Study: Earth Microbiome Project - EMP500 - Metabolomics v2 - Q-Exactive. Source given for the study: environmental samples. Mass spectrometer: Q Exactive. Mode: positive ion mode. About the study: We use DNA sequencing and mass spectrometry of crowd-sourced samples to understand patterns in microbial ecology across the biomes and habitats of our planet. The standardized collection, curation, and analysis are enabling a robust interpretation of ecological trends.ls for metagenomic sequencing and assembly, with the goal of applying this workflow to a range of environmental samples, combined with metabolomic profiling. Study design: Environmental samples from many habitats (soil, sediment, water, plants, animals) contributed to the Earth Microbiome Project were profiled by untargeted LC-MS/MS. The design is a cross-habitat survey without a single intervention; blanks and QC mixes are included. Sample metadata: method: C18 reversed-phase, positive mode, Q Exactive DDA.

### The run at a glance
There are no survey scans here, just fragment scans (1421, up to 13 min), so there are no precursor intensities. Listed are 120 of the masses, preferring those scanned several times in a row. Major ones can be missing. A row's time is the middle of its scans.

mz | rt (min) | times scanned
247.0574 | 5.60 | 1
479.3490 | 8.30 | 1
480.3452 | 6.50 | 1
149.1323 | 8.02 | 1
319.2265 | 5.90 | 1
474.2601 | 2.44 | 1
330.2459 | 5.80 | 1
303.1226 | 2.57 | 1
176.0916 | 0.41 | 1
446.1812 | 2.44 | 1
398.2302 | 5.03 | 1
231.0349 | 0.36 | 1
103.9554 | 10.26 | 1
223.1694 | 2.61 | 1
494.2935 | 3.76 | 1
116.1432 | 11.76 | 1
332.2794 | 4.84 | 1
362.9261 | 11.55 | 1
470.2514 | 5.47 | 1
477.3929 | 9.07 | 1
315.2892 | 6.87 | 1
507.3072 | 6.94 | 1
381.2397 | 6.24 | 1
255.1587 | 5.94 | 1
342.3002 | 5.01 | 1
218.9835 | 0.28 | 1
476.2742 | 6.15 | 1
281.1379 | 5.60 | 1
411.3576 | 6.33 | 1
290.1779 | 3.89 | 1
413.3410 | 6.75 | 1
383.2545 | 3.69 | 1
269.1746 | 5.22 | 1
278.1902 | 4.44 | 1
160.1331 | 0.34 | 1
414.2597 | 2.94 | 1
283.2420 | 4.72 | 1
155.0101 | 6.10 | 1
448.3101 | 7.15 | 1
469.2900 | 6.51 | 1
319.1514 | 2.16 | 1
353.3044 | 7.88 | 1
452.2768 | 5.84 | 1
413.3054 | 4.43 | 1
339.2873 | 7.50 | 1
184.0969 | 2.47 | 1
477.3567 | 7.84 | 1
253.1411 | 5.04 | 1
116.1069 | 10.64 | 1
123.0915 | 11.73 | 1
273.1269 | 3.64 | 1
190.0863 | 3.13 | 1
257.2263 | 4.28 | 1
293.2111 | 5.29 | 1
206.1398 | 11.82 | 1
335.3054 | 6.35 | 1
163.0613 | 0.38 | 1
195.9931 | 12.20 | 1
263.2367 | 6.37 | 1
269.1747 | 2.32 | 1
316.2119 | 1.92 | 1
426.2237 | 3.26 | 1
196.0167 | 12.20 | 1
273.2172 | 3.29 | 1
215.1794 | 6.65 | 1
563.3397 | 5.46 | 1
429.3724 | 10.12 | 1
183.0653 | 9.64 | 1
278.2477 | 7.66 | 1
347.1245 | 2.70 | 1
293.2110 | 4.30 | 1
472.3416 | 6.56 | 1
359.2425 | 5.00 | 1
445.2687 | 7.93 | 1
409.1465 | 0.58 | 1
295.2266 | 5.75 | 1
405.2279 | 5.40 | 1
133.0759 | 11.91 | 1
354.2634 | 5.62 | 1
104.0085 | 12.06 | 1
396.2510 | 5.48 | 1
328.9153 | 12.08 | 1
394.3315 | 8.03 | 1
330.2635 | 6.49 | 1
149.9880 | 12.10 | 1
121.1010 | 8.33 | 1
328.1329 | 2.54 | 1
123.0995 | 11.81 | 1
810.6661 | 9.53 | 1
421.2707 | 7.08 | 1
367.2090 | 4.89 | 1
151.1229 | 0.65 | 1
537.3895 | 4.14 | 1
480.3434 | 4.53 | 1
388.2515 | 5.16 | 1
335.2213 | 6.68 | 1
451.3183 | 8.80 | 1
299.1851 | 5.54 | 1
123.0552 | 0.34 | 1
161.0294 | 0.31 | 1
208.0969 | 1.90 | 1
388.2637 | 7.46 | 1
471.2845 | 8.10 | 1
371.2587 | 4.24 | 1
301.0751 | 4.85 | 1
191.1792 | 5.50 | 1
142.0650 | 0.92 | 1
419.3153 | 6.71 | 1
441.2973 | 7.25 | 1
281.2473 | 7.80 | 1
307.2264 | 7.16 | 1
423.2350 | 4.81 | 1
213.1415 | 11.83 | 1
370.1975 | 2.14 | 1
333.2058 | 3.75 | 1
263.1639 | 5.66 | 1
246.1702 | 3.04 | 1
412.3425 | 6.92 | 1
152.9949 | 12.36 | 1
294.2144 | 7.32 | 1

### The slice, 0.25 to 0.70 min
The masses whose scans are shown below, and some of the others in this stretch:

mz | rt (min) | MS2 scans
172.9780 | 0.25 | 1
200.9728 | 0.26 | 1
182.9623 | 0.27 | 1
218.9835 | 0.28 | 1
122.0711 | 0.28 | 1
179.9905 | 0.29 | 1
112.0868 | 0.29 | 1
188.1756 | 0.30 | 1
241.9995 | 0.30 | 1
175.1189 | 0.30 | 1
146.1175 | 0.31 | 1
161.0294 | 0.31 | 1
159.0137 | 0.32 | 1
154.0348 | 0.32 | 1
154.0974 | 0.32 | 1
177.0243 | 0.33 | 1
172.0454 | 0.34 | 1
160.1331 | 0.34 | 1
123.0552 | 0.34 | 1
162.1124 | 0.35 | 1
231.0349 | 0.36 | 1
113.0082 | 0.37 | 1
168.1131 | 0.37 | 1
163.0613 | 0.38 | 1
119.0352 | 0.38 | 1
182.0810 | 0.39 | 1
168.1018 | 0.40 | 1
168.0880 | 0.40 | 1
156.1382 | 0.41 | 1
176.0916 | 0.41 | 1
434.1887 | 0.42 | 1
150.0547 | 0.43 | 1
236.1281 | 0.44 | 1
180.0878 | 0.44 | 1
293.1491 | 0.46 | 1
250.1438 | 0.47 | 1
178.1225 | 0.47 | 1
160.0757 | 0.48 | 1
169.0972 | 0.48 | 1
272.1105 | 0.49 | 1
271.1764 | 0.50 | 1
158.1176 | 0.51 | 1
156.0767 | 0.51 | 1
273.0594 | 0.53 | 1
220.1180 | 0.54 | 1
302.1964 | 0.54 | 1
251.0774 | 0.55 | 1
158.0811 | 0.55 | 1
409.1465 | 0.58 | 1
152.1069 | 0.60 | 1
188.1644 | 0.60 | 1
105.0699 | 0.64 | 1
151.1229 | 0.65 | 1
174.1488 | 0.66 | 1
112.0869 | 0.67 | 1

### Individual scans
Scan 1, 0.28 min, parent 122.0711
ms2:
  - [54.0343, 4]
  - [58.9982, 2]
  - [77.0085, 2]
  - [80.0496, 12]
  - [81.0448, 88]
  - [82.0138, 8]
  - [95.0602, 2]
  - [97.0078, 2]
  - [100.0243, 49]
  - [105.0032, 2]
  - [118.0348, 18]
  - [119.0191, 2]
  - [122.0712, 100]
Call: Composition C6H8N3+; not identified further.
Peaks:
54.0343 = C3H4N+ loss of C3H4N2
80.0496 = C5H6N+ loss of CH2N2
81.0448 = C4H5N2+ loss of C2H3N
122.0712 = precursor

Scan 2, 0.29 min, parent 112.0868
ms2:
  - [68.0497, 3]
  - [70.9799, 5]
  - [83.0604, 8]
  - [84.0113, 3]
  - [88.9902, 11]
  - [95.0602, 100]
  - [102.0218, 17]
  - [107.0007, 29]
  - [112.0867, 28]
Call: Composition C5H10N3+; not identified further. May be an in-source fragment.
Peaks:
83.0604 = C4H7N2+ loss of CH3N
95.0602 = C5H7N2+ loss of NH3
112.0867 = precursor

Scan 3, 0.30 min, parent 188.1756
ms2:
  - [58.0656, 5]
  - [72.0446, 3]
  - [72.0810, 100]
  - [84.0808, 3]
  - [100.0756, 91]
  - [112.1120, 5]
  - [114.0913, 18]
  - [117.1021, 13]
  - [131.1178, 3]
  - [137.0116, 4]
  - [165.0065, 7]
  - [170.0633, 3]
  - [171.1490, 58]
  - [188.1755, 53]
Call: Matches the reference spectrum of N1-Acetylspermidine. Formula C9H21N3O, ion [M+H]+, structure CC(=O)NCCCNCCCCN.
Peaks:
58.0656 = C3H8N+
72.0446 = C3H6NO+
72.0810 = C4H10N+ (*CCCCN)
84.0808 = C5H10N+
100.0756 = C5H10NO+ (*CCCNC(C)=O)
112.1120 = C7H14N+ loss of C2H8N2O
114.0913 = C6H12NO+ loss of C3H10N2
117.1021 = C5H13N2O+ (*NCCCNC(C)=O)
131.1178 = C6H15N2O+ (*CNCCCNC(C)=O)
171.1490 = C9H19N2O+ loss of NH3
188.1755 = precursor

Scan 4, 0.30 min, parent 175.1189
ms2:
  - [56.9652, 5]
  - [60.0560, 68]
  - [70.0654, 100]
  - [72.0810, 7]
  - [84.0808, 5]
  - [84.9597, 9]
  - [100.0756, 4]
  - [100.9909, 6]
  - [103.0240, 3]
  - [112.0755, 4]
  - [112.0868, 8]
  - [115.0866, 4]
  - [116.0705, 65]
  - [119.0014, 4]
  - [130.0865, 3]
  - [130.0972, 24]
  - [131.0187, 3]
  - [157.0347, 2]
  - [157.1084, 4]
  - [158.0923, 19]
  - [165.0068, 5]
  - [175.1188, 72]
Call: Putatively Arginine (C6H14N4O2, [M+H]+): N=C(N)NCCCC(N)C(=O)O.
Peaks:
70.0654 = C4H8N+
72.0810 = C4H10N+
112.0868 = C5H10N3+ loss of CH5NO2
115.0866 = C5H11N2O+ loss of CH4N2O
116.0705 = C5H10NO2+ (*CCCC(N)C(=O)O)
130.0972 = C5H12N3O+ loss of CH3NO
157.1084 = C6H13N4O+ loss of H2O
158.0923 = C6H12N3O2+ loss of NH3
175.1188 = precursor

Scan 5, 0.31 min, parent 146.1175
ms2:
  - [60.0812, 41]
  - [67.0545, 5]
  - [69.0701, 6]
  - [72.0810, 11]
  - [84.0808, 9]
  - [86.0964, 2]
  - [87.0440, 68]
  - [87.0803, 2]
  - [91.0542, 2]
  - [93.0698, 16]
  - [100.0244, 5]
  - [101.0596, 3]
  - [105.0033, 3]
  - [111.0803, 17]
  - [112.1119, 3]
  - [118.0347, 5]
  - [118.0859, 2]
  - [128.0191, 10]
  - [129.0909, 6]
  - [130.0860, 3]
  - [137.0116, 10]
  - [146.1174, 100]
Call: Composition C7H16NO2+; not identified further.
Peaks:
67.0545 = C5H7+
69.0701 = C5H9+ loss of C2H7NO2
87.0440 = C4H7O2+ loss of C3H9N
93.0698 = C7H9+ loss of 2 H2O + NH3
101.0596 = C5H9O2+ loss of C2H7N
111.0803 = C7H11O+ loss of H2O + NH3
129.0909 = C7H13O2+ loss of NH3
146.1174 = precursor

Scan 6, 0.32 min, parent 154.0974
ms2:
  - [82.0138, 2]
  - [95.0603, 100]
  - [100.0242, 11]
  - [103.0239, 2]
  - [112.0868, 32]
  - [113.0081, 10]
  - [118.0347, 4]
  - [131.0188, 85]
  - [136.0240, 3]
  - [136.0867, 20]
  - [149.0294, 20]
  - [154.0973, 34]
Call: Putatively N-Acetylhistamine (C7H11N3O, [M+H]+): CC(=O)NCCc1c[nH]cn1.
Peaks:
95.0603 = C5H7N2+ (*CCc1c[nH]cn1)
112.0868 = C5H10N3+ loss of C2H2O
136.0867 = C7H10N3+ loss of H2O
154.0973 = precursor

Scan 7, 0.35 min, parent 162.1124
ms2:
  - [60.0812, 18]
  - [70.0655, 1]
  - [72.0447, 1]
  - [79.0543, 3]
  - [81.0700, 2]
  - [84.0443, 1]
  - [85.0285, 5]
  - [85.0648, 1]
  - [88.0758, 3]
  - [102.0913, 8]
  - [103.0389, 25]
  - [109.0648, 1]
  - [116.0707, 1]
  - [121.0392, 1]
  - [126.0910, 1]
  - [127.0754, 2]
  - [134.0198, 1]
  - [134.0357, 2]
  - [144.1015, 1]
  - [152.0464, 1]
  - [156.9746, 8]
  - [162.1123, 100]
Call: Composition C7H16NO3+; not identified further.
Peaks:
60.0812 = C3H10N+
70.0655 = C4H8N+ loss of C3H8O3
79.0543 = C6H7+
81.0700 = C6H9+
84.0443 = C4H6NO+
85.0285 = C4H5O2+
85.0648 = C5H9O+ loss of C2H7NO2
88.0758 = C4H10NO+ loss of C3H6O2
102.0913 = C5H12NO+ loss of C2H4O2
103.0389 = C4H7O3+ loss of C3H9N
127.0754 = C7H11O2+ loss of H2O + NH3
144.1015 = C7H14NO2+ loss of H2O
162.1123 = precursor

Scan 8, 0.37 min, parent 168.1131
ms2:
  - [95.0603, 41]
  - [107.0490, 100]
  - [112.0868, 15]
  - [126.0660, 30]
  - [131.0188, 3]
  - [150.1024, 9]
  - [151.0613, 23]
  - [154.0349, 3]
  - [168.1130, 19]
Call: Likely formula C8H13N3O ([M+H]+, ion C8H14N3O+).
Candidates for C8H13N3O [M+H]+, with the chance of each:
0.13 N-[2-(1H-imidazol-5-yl)ethyl]propanamide, CCC(=O)NCCc1cnc[nH]1 (in silico)
0.87 none of these
Peaks:
95.0603 = C5H7N2+ loss of C3H7NO
107.0490 = C7H7O+ loss of CH7N3
112.0868 = C5H10N3+ loss of C3H4O
126.0660 = C5H8N3O+ loss of C3H6
150.1024 = C8H12N3+ loss of H2O
168.1130 = precursor

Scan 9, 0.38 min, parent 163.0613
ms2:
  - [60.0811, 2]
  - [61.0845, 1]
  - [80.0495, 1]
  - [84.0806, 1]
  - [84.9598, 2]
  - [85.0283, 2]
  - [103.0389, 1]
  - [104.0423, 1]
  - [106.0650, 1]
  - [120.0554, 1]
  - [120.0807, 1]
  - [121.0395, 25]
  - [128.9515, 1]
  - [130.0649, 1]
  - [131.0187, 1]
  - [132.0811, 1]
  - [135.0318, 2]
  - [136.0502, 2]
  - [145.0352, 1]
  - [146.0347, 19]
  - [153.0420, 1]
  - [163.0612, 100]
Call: Likely formula C7H6N4O ([M+H]+, ion C7H7N4O+).
Candidates for C7H6N4O [M+H]+, with the chance of each:
0.15 2-amino-4aH-pyrido[2,3-d]pyrimidin-4-one, NC1=NC(=O)C2C=CC=NC2=N1
0.08 2-amino-5-methylpyrrolo[2,3-d]pyrimidin-4-one, CC1=C2C(=O)N=C(N)N=C2N=C1
0.06 2-amino-4aH-pyrido[3,4-d]pyrimidin-4-one, NC1=NC(=O)C2C=CN=CC2=N1
0.04 2-amino-3H-pyrido[4,3-d]pyrimidin-4-one, Nc1nc2ccncc2c(=O)[nH]1
0.67 none of these
Peaks:
121.0395 = C6H5N2O+ loss of CH2N2
136.0502 = C6H6N3O+ loss of HCN
146.0347 = C7H4N3O+ loss of NH3
163.0612 = precursor

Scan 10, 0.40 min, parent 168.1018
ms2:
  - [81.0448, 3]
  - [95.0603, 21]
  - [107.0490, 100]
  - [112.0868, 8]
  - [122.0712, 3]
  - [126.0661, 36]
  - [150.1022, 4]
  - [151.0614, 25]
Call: Composition C9H14NO2+; not identified further.
Peaks:
107.0490 = C7H7O+ loss of C2H7NO

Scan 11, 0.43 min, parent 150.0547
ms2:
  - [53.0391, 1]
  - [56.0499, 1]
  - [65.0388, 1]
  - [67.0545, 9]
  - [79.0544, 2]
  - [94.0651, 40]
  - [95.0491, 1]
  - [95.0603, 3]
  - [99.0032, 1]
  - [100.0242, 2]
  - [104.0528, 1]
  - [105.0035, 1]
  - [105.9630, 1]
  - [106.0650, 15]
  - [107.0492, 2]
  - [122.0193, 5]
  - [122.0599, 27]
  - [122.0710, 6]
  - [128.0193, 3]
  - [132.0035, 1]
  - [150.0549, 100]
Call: Composition C8H8NO2+; not identified further.
Peaks:
67.0545 = C5H7+ loss of C3HNO2
79.0544 = C6H7+ loss of C2HNO2
94.0651 = C6H8N+ loss of C2O2
106.0650 = C7H8N+ loss of CO2
107.0492 = C7H7O+ loss of HNCO
122.0599 = C7H8NO+ loss of CO
150.0549 = precursor

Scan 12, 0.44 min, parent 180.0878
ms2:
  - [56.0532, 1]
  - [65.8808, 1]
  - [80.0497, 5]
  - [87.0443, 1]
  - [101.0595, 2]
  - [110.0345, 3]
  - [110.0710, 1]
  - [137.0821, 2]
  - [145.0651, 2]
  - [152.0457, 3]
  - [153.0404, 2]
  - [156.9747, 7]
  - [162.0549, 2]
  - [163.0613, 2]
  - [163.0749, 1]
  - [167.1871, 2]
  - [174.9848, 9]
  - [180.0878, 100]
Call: Appears at about the same time as scan 9, and together they fit one molecule, C7H6N4O, as [M+H]+ there and [M+NH4]+ here. That would make the ion C7H10N5O+.

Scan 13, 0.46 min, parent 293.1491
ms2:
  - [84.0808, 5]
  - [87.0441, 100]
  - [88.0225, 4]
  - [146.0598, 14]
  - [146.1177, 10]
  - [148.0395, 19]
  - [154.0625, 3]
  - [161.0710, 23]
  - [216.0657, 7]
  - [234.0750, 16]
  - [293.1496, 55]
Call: Likely formula C15H21N2O4 ([M]+, ion C15H21N2O4+).
Candidates for C15H21N2O4 [M]+, with the chance of each:
0.23 C[N+](C)(C)CCOC(=O)CC1(O)C(=O)Nc2ccccc21 (in silico)
0.77 none of these
Peaks:
84.0808 = C5H10N+
87.0441 = C4H7O2+
146.0598 = C9H8NO+
146.1177 = C7H16NO2+
148.0395 = C8H6NO2+
161.0710 = C9H9N2O+
216.0657 = C12H10NO3+
293.1496 = precursor

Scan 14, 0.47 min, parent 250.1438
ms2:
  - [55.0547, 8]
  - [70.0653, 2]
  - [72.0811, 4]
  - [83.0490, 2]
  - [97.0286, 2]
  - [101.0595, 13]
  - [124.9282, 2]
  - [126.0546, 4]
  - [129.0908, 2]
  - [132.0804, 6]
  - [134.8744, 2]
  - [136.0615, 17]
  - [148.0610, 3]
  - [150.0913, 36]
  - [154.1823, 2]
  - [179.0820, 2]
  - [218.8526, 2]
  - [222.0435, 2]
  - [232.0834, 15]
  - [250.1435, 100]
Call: Tentative composition C14H20NO3+.
Peaks:
55.0547 = C4H7+
70.0653 = C4H8N+
72.0811 = C4H10N+
83.0490 = C5H7O+
97.0286 = C5H5O2+
101.0595 = C5H9O2+
126.0546 = C6H8NO2+
129.0908 = C7H13O2+
132.0804 = C9H10N+
150.0913 = C9H12NO+
250.1435 = precursor

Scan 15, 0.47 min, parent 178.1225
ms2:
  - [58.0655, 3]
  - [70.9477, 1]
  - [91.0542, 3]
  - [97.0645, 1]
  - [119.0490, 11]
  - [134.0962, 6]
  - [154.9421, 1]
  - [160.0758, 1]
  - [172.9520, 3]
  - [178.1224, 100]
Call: Composition C11H16NO+; not identified further.
Candidates for C11H16NO [M]+, with the chance of each:
0.25 (2-formylphenyl)methyl-trimethylazanium, C[N+](C)(C)Cc1ccccc1C=O
0.06 [(E)-2-(4-hydroxyphenyl)ethenyl]-trimethylazanium, C[N+](C)(C)C=Cc1ccc(O)cc1
0.05 trimethyl(phenacyl)azanium, C[N+](C)(C)CC(=O)c1ccccc1
0.04 trimethyl-(4-methylbenzoyl)azanium, Cc1ccc(C(=O)[N+](C)(C)C)cc1
0.60 none of these
Peaks:
58.0655 = C3H8N+
91.0542 = C7H7+ loss of C4H9NO
97.0645 = C6H9O+ loss of C5H7N
119.0490 = C8H7O+ loss of C3H9N
134.0962 = C9H12N+ loss of C2H4O
178.1224 = precursor

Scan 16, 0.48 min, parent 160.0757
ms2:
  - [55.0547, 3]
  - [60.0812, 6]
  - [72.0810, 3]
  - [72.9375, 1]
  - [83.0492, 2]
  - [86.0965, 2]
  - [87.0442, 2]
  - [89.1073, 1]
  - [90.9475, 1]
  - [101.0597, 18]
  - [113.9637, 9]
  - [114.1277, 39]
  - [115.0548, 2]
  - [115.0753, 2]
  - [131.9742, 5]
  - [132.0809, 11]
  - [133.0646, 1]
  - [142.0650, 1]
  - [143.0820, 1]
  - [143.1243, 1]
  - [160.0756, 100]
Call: Tentative composition C10H10NO+.

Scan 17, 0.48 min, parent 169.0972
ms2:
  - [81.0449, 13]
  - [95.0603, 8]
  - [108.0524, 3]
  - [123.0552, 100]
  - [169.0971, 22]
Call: Tentatively ethyl 3-(1H-imidazol-4-yl)propanoate, CCOC(=O)CCc1c[nH]cn1 (C8H12N2O2, [M+H]+).
Candidates for C8H12N2O2 [M+H]+, with the chance of each:
0.69 ethyl 3-(1H-imidazol-4-yl)propanoate, CCOC(=O)CCc1c[nH]cn1
0.31 none of these
Peaks:
81.0449 = C4H5N2+ loss of C4H8O2
95.0603 = C5H7N2+ loss of C3H6O2
123.0552 = C6H7N2O+ loss of C2H6O
169.0971 = precursor

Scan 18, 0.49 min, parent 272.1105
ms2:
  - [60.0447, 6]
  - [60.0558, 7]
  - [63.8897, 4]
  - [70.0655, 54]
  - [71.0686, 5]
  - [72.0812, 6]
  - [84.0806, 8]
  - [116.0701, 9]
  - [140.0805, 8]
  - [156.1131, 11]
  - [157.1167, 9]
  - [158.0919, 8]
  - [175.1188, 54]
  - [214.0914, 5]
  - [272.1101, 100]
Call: Tentative composition C10H19NNaO6+. This ion alone may not settle the call.
Peaks:
60.0447 = C2H6NO+
70.0655 = C4H8N+
72.0812 = C4H10N+
84.0806 = C5H10N+
116.0701 = C5H10NO2+
272.1101 = precursor

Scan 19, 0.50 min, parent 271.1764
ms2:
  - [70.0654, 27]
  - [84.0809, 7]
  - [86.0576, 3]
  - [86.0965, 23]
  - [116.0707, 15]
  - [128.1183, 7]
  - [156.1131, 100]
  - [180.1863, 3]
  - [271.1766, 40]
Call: Likely formula C12H22N4O3 ([M+H]+, ion C12H23N4O3+).
Peaks:
70.0654 = C4H8N+
84.0809 = C5H10N+
86.0965 = C5H12N+
116.0707 = C5H10NO2+
128.1183 = C6H14N3+
156.1131 = C7H14N3O+
271.1766 = precursor

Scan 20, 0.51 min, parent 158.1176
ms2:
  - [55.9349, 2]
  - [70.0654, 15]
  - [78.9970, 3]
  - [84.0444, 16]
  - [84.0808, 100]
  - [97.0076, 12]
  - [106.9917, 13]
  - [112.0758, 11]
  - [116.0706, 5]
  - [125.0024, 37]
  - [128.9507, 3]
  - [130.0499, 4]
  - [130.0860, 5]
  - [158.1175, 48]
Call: Likely formula C8H15NO2 ([M+H]+, ion C8H16NO2+).
Peaks:
70.0654 = C4H8N+ loss of C4H8O2
84.0444 = C4H6NO+ loss of C4H10O
84.0808 = C5H10N+ loss of C3H6O2
112.0758 = C6H10NO+ loss of C2H6O
116.0706 = C5H10NO2+ loss of C3H6
130.0860 = C6H12NO2+ loss of C2H4
158.1175 = precursor

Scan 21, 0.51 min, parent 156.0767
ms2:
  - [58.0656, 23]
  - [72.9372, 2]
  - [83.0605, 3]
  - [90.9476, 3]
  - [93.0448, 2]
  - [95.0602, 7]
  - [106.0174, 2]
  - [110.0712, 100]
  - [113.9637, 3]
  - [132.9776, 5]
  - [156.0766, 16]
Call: [M+H]+ of C6H9N3O2, probably histidine, NC(Cc1c[nH]cn1)C(=O)O.
Candidates for C6H9N3O2 [M+H]+, with the chance of each:
0.89 histidine, NC(Cc1c[nH]cn1)C(=O)O
0.11 none of these
Peaks:
58.0656 = C3H8N+ loss of C3H2N2O2
95.0602 = C5H7N2+ loss of CH3NO2
110.0712 = C5H8N3+ histidine immonium
156.0766 = precursor

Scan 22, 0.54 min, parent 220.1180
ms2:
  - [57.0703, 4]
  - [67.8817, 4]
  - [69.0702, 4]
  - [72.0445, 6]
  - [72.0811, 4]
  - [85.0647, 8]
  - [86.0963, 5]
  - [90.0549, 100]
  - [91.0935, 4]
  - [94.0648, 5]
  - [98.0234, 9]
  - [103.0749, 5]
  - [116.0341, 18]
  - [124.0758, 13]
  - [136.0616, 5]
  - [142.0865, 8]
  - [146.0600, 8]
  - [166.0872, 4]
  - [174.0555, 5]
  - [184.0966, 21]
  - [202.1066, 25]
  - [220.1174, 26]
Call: [M+H]+ of pantothenic acid (C9H17NO5); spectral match. C(CC(=O)O)NC(=O)C(O)C(C)(C)CO Regioisomers cannot be ruled out by MS2.
Peaks:
57.0703 = C4H9+
69.0702 = C5H9+
72.0445 = C3H6NO+
85.0647 = C5H9O+
86.0963 = C5H12N+
90.0549 = C3H8NO2+
98.0234 = C4H4NO2+
103.0749 = C5H11O2+ (*C(O)C(C)(C)CO)
116.0341 = C4H6NO3+ (*C(=O)NCCC(=O)O)
124.0758 = C7H10NO+
142.0865 = C7H12NO2+ loss of C2H6O3
166.0872 = C9H12NO2+ loss of 3 H2O
184.0966 = C9H14NO3+ loss of 2 H2O
202.1066 = C9H16NO4+ loss of H2O
220.1174 = precursor

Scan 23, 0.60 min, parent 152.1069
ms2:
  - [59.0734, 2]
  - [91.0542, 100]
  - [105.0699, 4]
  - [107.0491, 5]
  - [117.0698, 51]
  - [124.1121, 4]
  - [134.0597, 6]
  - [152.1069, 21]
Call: Composition C9H14NO+; not identified further. Likely class: Benzene and substituted derivatives.
Peaks:
91.0542 = C7H7+ loss of C2H7NO
107.0491 = C7H7O+ loss of C2H7N
117.0698 = C9H9+ loss of H2O + NH3
152.1069 = precursor

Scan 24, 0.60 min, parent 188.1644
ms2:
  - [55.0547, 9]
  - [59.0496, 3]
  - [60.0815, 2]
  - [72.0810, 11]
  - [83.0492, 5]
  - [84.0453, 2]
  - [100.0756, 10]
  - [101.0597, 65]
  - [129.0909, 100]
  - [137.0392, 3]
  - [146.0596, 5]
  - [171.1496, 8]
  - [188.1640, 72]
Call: Composition C10H22NO2+; not identified further.
Peaks:
55.0547 = C4H7+
72.0810 = C4H10N+
83.0492 = C5H7O+
100.0756 = C5H10NO+ loss of C5H12O
101.0597 = C5H9O2+ loss of C5H13N
129.0909 = C7H13O2+ loss of C3H9N
188.1640 = precursor

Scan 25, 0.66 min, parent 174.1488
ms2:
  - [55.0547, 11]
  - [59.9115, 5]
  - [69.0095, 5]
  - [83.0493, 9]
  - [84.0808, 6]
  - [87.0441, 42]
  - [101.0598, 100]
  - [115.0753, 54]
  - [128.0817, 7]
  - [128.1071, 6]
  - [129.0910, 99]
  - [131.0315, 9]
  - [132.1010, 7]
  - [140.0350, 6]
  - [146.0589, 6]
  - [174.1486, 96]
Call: Composition C9H20NO2+; not identified further.
Peaks:
55.0547 = C4H7+
83.0493 = C5H7O+
84.0808 = C5H10N+ loss of C4H10O2
87.0441 = C4H7O2+ loss of C5H13N
101.0598 = C5H9O2+ loss of C4H11N
115.0753 = C6H11O2+ loss of C3H9N
128.1071 = C7H14NO+ loss of C2H6O
129.0910 = C7H13O2+ loss of C2H7N
132.1010 = C6H14NO2+ loss of C3H6
174.1486 = precursor

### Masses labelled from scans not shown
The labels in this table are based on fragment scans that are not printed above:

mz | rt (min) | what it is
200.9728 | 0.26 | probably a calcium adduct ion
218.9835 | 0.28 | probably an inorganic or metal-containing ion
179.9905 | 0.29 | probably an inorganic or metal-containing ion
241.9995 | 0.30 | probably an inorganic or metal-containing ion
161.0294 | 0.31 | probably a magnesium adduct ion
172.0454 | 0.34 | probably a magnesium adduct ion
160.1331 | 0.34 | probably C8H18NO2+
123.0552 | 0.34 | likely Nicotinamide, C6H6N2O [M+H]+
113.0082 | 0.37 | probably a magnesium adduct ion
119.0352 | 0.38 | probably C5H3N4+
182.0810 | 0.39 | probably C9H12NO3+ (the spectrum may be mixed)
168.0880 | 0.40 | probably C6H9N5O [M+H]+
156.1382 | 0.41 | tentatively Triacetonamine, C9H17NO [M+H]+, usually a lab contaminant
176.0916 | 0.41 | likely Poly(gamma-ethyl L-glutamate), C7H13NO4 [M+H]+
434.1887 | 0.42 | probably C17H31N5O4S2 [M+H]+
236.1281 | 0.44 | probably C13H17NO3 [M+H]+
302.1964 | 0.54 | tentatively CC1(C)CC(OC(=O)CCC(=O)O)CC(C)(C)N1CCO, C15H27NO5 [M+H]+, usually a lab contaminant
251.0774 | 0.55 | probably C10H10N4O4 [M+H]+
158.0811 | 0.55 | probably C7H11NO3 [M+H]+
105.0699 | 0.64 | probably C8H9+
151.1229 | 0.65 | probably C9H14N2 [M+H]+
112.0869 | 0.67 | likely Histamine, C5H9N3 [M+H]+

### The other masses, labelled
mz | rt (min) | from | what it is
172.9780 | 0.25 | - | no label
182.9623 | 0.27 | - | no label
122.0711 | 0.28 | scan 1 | C6H8N3+
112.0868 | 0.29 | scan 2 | C5H10N3+
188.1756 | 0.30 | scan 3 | putatively N1-Acetylspermidine, C9H21N3O [M+H]+
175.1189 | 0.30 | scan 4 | putatively Arginine, C6H14N4O2 [M+H]+
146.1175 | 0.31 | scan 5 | C7H16NO2+
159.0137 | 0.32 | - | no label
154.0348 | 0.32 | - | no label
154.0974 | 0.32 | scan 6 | putatively N-Acetylhistamine, C7H11N3O [M+H]+
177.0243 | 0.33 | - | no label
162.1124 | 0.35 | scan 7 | C7H16NO3+
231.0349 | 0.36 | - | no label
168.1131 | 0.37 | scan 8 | probably C8H13N3O [M+H]+
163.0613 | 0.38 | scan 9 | probably C7H6N4O [M+H]+
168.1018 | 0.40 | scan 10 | C9H14NO2+
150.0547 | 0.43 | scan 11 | C8H8NO2+
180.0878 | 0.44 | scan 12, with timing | probably [M+NH4]+ of the molecule that gives 163.0613 (C7H6N4O)
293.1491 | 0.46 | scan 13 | probably C15H21N2O4 [M]+
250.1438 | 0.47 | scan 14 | tentatively C14H20NO3+
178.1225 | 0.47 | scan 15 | C11H16NO+
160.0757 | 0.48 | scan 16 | tentatively C10H10NO+
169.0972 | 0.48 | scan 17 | tentatively ethyl 3-(1H-imidazol-4-yl)propanoate, C8H12N2O2 [M+H]+
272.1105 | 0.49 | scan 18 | tentatively C10H19NNaO6+
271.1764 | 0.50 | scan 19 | probably C12H22N4O3 [M+H]+
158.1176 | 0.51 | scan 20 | probably C8H15NO2 [M+H]+
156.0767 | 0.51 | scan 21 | likely histidine, C6H9N3O2 [M+H]+
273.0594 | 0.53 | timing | probably [M+Na]+ of the molecule that gives 251.0774 (C10H10N4O4)
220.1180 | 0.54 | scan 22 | putatively pantothenic acid, C9H17NO5 [M+H]+
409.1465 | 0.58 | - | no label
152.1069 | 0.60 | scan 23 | C9H14NO+
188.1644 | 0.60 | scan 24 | C10H22NO2+
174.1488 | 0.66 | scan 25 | C9H20NO2+

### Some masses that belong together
- At 0.38 min, 2 masses probably come from one molecule, C7H6N4O: 163.0613 [M+H]+ and 180.0878 [M+NH4]+.
- At 0.55 min, 2 masses probably come from one molecule, C10H10N4O4: 251.0774 [M+H]+ and 273.0594 [M+Na]+.